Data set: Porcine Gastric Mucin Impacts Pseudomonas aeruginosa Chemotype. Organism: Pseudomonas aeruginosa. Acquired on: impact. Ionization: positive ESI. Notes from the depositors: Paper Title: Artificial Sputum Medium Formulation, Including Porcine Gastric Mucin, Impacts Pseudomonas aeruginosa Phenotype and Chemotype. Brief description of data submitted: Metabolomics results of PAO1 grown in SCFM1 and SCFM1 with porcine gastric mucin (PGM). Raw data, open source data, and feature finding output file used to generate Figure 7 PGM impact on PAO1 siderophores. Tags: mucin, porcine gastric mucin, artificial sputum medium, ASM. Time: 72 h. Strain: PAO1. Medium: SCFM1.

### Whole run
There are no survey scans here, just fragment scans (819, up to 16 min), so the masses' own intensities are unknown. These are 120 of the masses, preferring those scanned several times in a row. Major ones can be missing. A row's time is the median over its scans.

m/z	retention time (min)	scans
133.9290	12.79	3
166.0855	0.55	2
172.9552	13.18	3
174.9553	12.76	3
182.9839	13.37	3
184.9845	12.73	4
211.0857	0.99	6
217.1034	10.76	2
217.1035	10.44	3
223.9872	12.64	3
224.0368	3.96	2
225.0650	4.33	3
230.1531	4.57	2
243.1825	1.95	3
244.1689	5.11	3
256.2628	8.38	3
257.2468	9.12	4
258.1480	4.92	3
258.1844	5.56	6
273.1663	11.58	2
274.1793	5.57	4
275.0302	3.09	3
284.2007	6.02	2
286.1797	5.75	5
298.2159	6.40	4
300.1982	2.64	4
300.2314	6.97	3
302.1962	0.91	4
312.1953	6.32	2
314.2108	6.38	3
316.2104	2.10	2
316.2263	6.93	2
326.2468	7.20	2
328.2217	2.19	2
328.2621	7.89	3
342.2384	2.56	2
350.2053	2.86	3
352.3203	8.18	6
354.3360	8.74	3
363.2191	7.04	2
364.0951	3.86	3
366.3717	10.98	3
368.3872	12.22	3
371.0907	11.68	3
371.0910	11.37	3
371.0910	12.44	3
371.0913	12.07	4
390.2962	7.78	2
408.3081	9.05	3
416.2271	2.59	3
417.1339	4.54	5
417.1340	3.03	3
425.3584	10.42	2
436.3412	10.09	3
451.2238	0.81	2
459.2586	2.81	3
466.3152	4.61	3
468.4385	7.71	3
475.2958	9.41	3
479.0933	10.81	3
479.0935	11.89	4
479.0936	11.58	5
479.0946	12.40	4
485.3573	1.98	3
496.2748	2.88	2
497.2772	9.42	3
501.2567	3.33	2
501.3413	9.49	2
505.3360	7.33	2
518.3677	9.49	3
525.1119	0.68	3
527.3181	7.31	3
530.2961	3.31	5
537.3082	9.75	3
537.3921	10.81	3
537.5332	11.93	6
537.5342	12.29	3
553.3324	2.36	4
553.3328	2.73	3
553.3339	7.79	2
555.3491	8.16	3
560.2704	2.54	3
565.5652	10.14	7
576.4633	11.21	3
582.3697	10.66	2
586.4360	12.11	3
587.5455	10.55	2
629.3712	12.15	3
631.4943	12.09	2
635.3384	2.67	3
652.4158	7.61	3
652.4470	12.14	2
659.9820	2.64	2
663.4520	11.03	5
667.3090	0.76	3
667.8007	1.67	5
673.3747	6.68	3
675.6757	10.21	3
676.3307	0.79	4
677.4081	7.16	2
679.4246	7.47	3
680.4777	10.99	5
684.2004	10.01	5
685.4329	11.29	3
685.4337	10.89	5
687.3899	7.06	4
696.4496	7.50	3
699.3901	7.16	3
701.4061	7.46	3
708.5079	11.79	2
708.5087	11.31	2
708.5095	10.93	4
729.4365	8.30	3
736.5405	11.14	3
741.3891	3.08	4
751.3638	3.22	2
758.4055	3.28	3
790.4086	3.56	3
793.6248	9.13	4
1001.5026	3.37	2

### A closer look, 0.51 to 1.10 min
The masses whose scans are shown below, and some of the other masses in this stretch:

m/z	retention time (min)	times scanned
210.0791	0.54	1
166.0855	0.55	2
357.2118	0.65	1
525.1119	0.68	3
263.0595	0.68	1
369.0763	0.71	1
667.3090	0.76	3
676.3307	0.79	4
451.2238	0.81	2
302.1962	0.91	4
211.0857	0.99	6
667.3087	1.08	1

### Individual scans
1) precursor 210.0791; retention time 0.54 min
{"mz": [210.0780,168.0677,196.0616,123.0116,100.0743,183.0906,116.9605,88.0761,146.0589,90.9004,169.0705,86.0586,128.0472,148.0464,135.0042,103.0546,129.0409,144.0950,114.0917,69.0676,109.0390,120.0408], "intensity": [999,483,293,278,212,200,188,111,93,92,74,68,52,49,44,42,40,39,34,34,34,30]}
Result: Ion formula C7H16NO4S+; adduct and structure open. A better scan would help confirm this.

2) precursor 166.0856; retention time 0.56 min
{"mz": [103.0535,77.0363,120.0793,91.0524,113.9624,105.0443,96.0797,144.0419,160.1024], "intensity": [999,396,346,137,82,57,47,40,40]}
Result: Ion formula C9H12NO2+; adduct and structure open. A better scan would help confirm this. Confidence 0.98.
Peak assignments:
  96.0797: C6H10N+ (loss of C3H2O2)
  103.0535: C8H7+ (loss of CH5NO2)

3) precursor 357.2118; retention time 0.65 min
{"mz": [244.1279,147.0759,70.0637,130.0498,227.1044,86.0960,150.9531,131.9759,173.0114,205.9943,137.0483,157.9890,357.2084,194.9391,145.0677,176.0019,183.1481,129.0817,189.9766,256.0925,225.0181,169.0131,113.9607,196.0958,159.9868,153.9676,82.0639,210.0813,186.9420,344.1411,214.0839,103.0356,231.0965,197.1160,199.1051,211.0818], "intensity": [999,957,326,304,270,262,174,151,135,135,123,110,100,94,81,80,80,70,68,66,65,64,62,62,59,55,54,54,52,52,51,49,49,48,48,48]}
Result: Small ions: 147.0759 C5H11N2O3+, 130.0498 C5H8NO3+, 86.0960 C5H12N+. Often a marker: 86.0960 (leucine or isoleucine immonium); isomers are possible. No confident formula. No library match.

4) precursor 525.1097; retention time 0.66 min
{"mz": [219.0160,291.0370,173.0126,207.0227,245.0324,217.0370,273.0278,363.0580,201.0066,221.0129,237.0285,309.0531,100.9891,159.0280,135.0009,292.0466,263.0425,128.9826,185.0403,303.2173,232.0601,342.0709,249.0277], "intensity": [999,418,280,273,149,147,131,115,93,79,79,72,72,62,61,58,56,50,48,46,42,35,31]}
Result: Neutral losses: C6H10O5 to 363.0580. Tentative formulas, best first: C21H25N4O8S2+ 0.15. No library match.

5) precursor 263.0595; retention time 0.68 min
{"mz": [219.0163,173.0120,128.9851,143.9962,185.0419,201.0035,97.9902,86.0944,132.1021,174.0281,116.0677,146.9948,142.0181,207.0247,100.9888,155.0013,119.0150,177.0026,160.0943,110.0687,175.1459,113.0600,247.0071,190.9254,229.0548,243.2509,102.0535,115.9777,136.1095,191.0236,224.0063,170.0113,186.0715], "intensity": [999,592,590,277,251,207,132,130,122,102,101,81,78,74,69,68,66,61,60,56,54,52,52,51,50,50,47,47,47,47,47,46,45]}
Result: Small ions: 113.0600 C6H9O2+. No confident formula. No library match.

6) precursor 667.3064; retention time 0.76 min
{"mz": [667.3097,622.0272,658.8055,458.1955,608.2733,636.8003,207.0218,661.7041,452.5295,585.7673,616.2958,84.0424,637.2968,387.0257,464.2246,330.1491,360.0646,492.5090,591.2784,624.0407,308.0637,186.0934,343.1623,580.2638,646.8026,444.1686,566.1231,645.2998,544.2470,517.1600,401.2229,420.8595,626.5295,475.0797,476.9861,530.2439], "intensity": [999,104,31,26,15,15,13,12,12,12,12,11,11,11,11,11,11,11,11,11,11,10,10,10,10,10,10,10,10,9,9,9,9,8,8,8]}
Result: Neutral losses: CH2O to 637.2968, C8H13NO5 to 464.2246. No confident formula. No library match.

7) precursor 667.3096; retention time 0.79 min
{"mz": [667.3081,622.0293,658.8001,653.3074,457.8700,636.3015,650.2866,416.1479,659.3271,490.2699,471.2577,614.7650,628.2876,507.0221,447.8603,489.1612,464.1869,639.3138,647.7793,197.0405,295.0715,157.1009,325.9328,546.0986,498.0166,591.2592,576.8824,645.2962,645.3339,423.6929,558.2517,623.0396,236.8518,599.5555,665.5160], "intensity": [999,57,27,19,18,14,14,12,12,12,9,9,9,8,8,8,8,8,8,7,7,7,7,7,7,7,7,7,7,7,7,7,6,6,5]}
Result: Neutral losses: CO to 639.3138. Small ions: 157.1009 C12H13+. No confident formula. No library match.

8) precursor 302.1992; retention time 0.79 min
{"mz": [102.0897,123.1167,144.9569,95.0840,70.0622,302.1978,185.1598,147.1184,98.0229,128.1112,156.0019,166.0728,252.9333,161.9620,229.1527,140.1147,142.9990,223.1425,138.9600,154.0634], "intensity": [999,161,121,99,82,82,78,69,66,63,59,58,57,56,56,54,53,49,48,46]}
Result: Small ions: 123.1167 C9H15+, 98.0229 C4H4NO2+. No confident formula. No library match.

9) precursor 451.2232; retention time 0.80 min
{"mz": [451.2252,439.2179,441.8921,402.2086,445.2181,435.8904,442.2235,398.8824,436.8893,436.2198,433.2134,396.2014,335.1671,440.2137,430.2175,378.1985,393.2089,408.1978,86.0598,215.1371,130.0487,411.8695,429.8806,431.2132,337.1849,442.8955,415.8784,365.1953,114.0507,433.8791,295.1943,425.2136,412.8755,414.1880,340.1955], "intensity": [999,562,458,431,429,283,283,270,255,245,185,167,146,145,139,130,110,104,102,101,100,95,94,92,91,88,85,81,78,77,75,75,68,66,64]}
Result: Neutral losses: H2O to 433.2134. Small ions: 130.0487 C5H8NO3+, 86.0598 C4H8NO+. No confident formula. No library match.

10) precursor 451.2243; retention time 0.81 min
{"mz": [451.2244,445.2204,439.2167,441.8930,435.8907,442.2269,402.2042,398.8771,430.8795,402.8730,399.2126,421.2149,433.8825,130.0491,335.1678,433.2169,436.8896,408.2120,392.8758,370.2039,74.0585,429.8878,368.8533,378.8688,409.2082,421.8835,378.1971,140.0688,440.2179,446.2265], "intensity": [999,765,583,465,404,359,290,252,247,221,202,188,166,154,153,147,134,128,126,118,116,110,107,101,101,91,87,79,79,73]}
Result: Neutral losses: CH2O to 421.2149. Small ions: 130.0491 C5H8NO3+. No confident formula. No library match.

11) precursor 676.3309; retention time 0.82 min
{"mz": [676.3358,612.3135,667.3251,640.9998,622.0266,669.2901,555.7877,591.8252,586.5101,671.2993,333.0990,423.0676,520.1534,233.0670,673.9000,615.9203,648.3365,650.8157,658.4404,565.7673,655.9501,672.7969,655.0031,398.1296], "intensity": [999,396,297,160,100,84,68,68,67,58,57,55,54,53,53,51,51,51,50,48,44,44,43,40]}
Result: Neutral losses: CO to 648.3365, CH2O2 + H2O to 612.3135. No confident formula. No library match.

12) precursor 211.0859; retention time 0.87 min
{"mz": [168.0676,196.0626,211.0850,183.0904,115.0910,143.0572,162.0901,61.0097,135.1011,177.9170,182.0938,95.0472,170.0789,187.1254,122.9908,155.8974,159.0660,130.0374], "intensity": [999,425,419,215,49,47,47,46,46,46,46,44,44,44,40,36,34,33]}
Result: Likely formula C13H10N2O ([M+H]+, ion C13H11N2O+). A better scan would help confirm this. Confidence 0.92.
Peak assignments:
  168.0676: C11H8N2+•
  183.0904: C12H11N2+ (loss of CO)
  196.0626: C12H8N2O+•
  211.0850: C13H11N2O+ precursor
Structure candidates for C13H10N2O [M+H]+, most likely first:
  2-Methoxyphenazine, COc1ccc2nc3ccccc3nc2c1 10%
  none of these 90%

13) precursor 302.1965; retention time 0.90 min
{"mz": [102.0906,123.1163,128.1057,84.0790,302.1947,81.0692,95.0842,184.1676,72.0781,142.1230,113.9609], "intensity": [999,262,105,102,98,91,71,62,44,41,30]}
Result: Ion formula probably C15H28NO5+. A better scan would help confirm this. Confidence 0.74.
Peak assignments:
  81.0692: C6H9+
  102.0906: C5H12NO+
  123.1163: C9H15+
  128.1057: C7H14NO+
  142.1230: C8H16NO+
  302.1947: C15H28NO5+ precursor
Structure candidates for C15H27NO5 [M+H]+, most likely first:
  CC1(C)CC(OC(=O)CCC(=O)O)CC(C)(C)N1CCO 8%
  CCON1C(C)(C)CC(OC(=O)CCC(=O)O)CC1(C)C 8%
  none of these 84%

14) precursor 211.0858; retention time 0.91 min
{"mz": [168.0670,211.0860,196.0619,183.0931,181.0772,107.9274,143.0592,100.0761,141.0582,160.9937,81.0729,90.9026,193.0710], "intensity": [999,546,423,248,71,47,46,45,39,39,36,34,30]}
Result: Likely formula C13H10N2O ([M+H]+, ion C13H11N2O+). A better scan would help confirm this. Confidence 0.92.
Peak assignments:
  143.0592: C9H7N2+ (loss of C4H4O)
  168.0670: C11H8N2+•
  196.0619: C12H8N2O+•
  211.0860: C13H11N2O+ precursor
Structure candidates for C13H10N2O [M+H]+, most likely first:
  2-Methoxyphenazine, COc1ccc2nc3ccccc3nc2c1 10%
  none of these 90%

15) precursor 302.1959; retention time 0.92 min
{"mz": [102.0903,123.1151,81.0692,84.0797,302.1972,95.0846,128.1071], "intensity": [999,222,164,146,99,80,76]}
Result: Tentatively CC1(C)CC(OC(=O)CCC(=O)O)CC(C)(C)N1CCO (C15H27NO5, [M+H]+). Confidence 0.64.
Peak assignments:
  81.0692: C6H9+
  84.0797: C5H10N+
  95.0846: C7H11+
  102.0903: C5H12NO+
  128.1071: C7H14NO+
  302.1972: C15H28NO5+ precursor
Structure candidates for C15H27NO5 [M+H]+, most likely first:
  CC1(C)CC(OC(=O)CCC(=O)O)CC(C)(C)N1CCO 64%
  CC1(C)CC(O)CC(C)(C)N1CCOC(=O)CCC(=O)O 5%
  CCON1C(C)(C)CC(OC(=O)CCC(=O)O)CC1(C)C 4%
  CC(O)N1C(C)(C)CC(OC(=O)CCC(=O)O)CC1(C)C 3%
  none of these 24%

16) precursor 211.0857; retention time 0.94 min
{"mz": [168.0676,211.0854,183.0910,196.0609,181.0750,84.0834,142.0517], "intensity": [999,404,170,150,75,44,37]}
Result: [M+H]+ of C13H10N2O, probably Pyocyanin, C[n+]1c2ccccc2nc2c([O-])cccc21. Confidence 0.86. Likely class: Diazanaphthalenes.
Peak assignments:
  168.0676: C11H8N2+•
  181.0750: C12H9N2+ (loss of CH2O)
  183.0910: C12H11N2+ (loss of CO)
  211.0854: C13H11N2O+ precursor
Structure candidates for C13H10N2O [M+H]+, most likely first:
  Pyocyanin, C[n+]1c2ccccc2nc2c([O-])cccc21 86%
  none of these 14%

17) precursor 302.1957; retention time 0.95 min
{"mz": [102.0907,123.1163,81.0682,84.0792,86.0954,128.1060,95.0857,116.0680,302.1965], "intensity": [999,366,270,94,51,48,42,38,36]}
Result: Tentatively CC1(C)CC(OC(=O)CCC(=O)O)CC(C)(C)N1CCO (C15H27NO5, [M+H]+). Confidence 0.54.
Peak assignments:
  86.0954: C5H12N+
  95.0857: C7H11+
  102.0907: C5H12NO+
  123.1163: C9H15+
  128.1060: C7H14NO+
  302.1965: C15H28NO5+ precursor
Structure candidates for C15H27NO5 [M+H]+, most likely first:
  CC1(C)CC(OC(=O)CCC(=O)O)CC(C)(C)N1CCO 54%
  CC1(C)CC(O)CC(C)(C)N1CCOC(=O)CCC(=O)O 7%
  CCON1C(C)(C)CC(OC(=O)CCC(=O)O)CC1(C)C 3%
  none of these 36%

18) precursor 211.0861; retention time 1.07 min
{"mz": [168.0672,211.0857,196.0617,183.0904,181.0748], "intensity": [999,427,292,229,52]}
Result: [M+H]+ of C13H10N2O, probably Pyocyanin, C[n+]1c2ccccc2nc2c([O-])cccc21. Confidence 0.89. Likely class: Diazanaphthalenes.
Peak assignments:
  168.0672: C11H8N2+•
  181.0748: C12H9N2+ (loss of CH2O)
  183.0904: C12H11N2+ (loss of CO)
  196.0617: C12H8N2O+•
  211.0857: C13H11N2O+ precursor
Structure candidates for C13H10N2O [M+H]+, most likely first:
  Pyocyanin, C[n+]1c2ccccc2nc2c([O-])cccc21 89%
  none of these 11%

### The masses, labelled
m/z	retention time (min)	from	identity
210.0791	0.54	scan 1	probably C7H16NO4S+
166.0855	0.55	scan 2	probably C9H12NO2+
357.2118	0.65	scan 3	unknown
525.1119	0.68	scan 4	unknown
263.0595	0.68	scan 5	unknown
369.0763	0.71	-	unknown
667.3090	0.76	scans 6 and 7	unknown
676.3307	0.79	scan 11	unknown
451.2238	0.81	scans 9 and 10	unknown
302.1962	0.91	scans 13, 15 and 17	tentatively CC1(C)CC(OC(=O)CCC(=O)O)CC(C)(C)N1CCO, C15H27NO5 [M+H]+, usually a lab contaminant
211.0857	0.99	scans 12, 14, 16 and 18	likely Pyocyanin, C13H10N2O [M+H]+
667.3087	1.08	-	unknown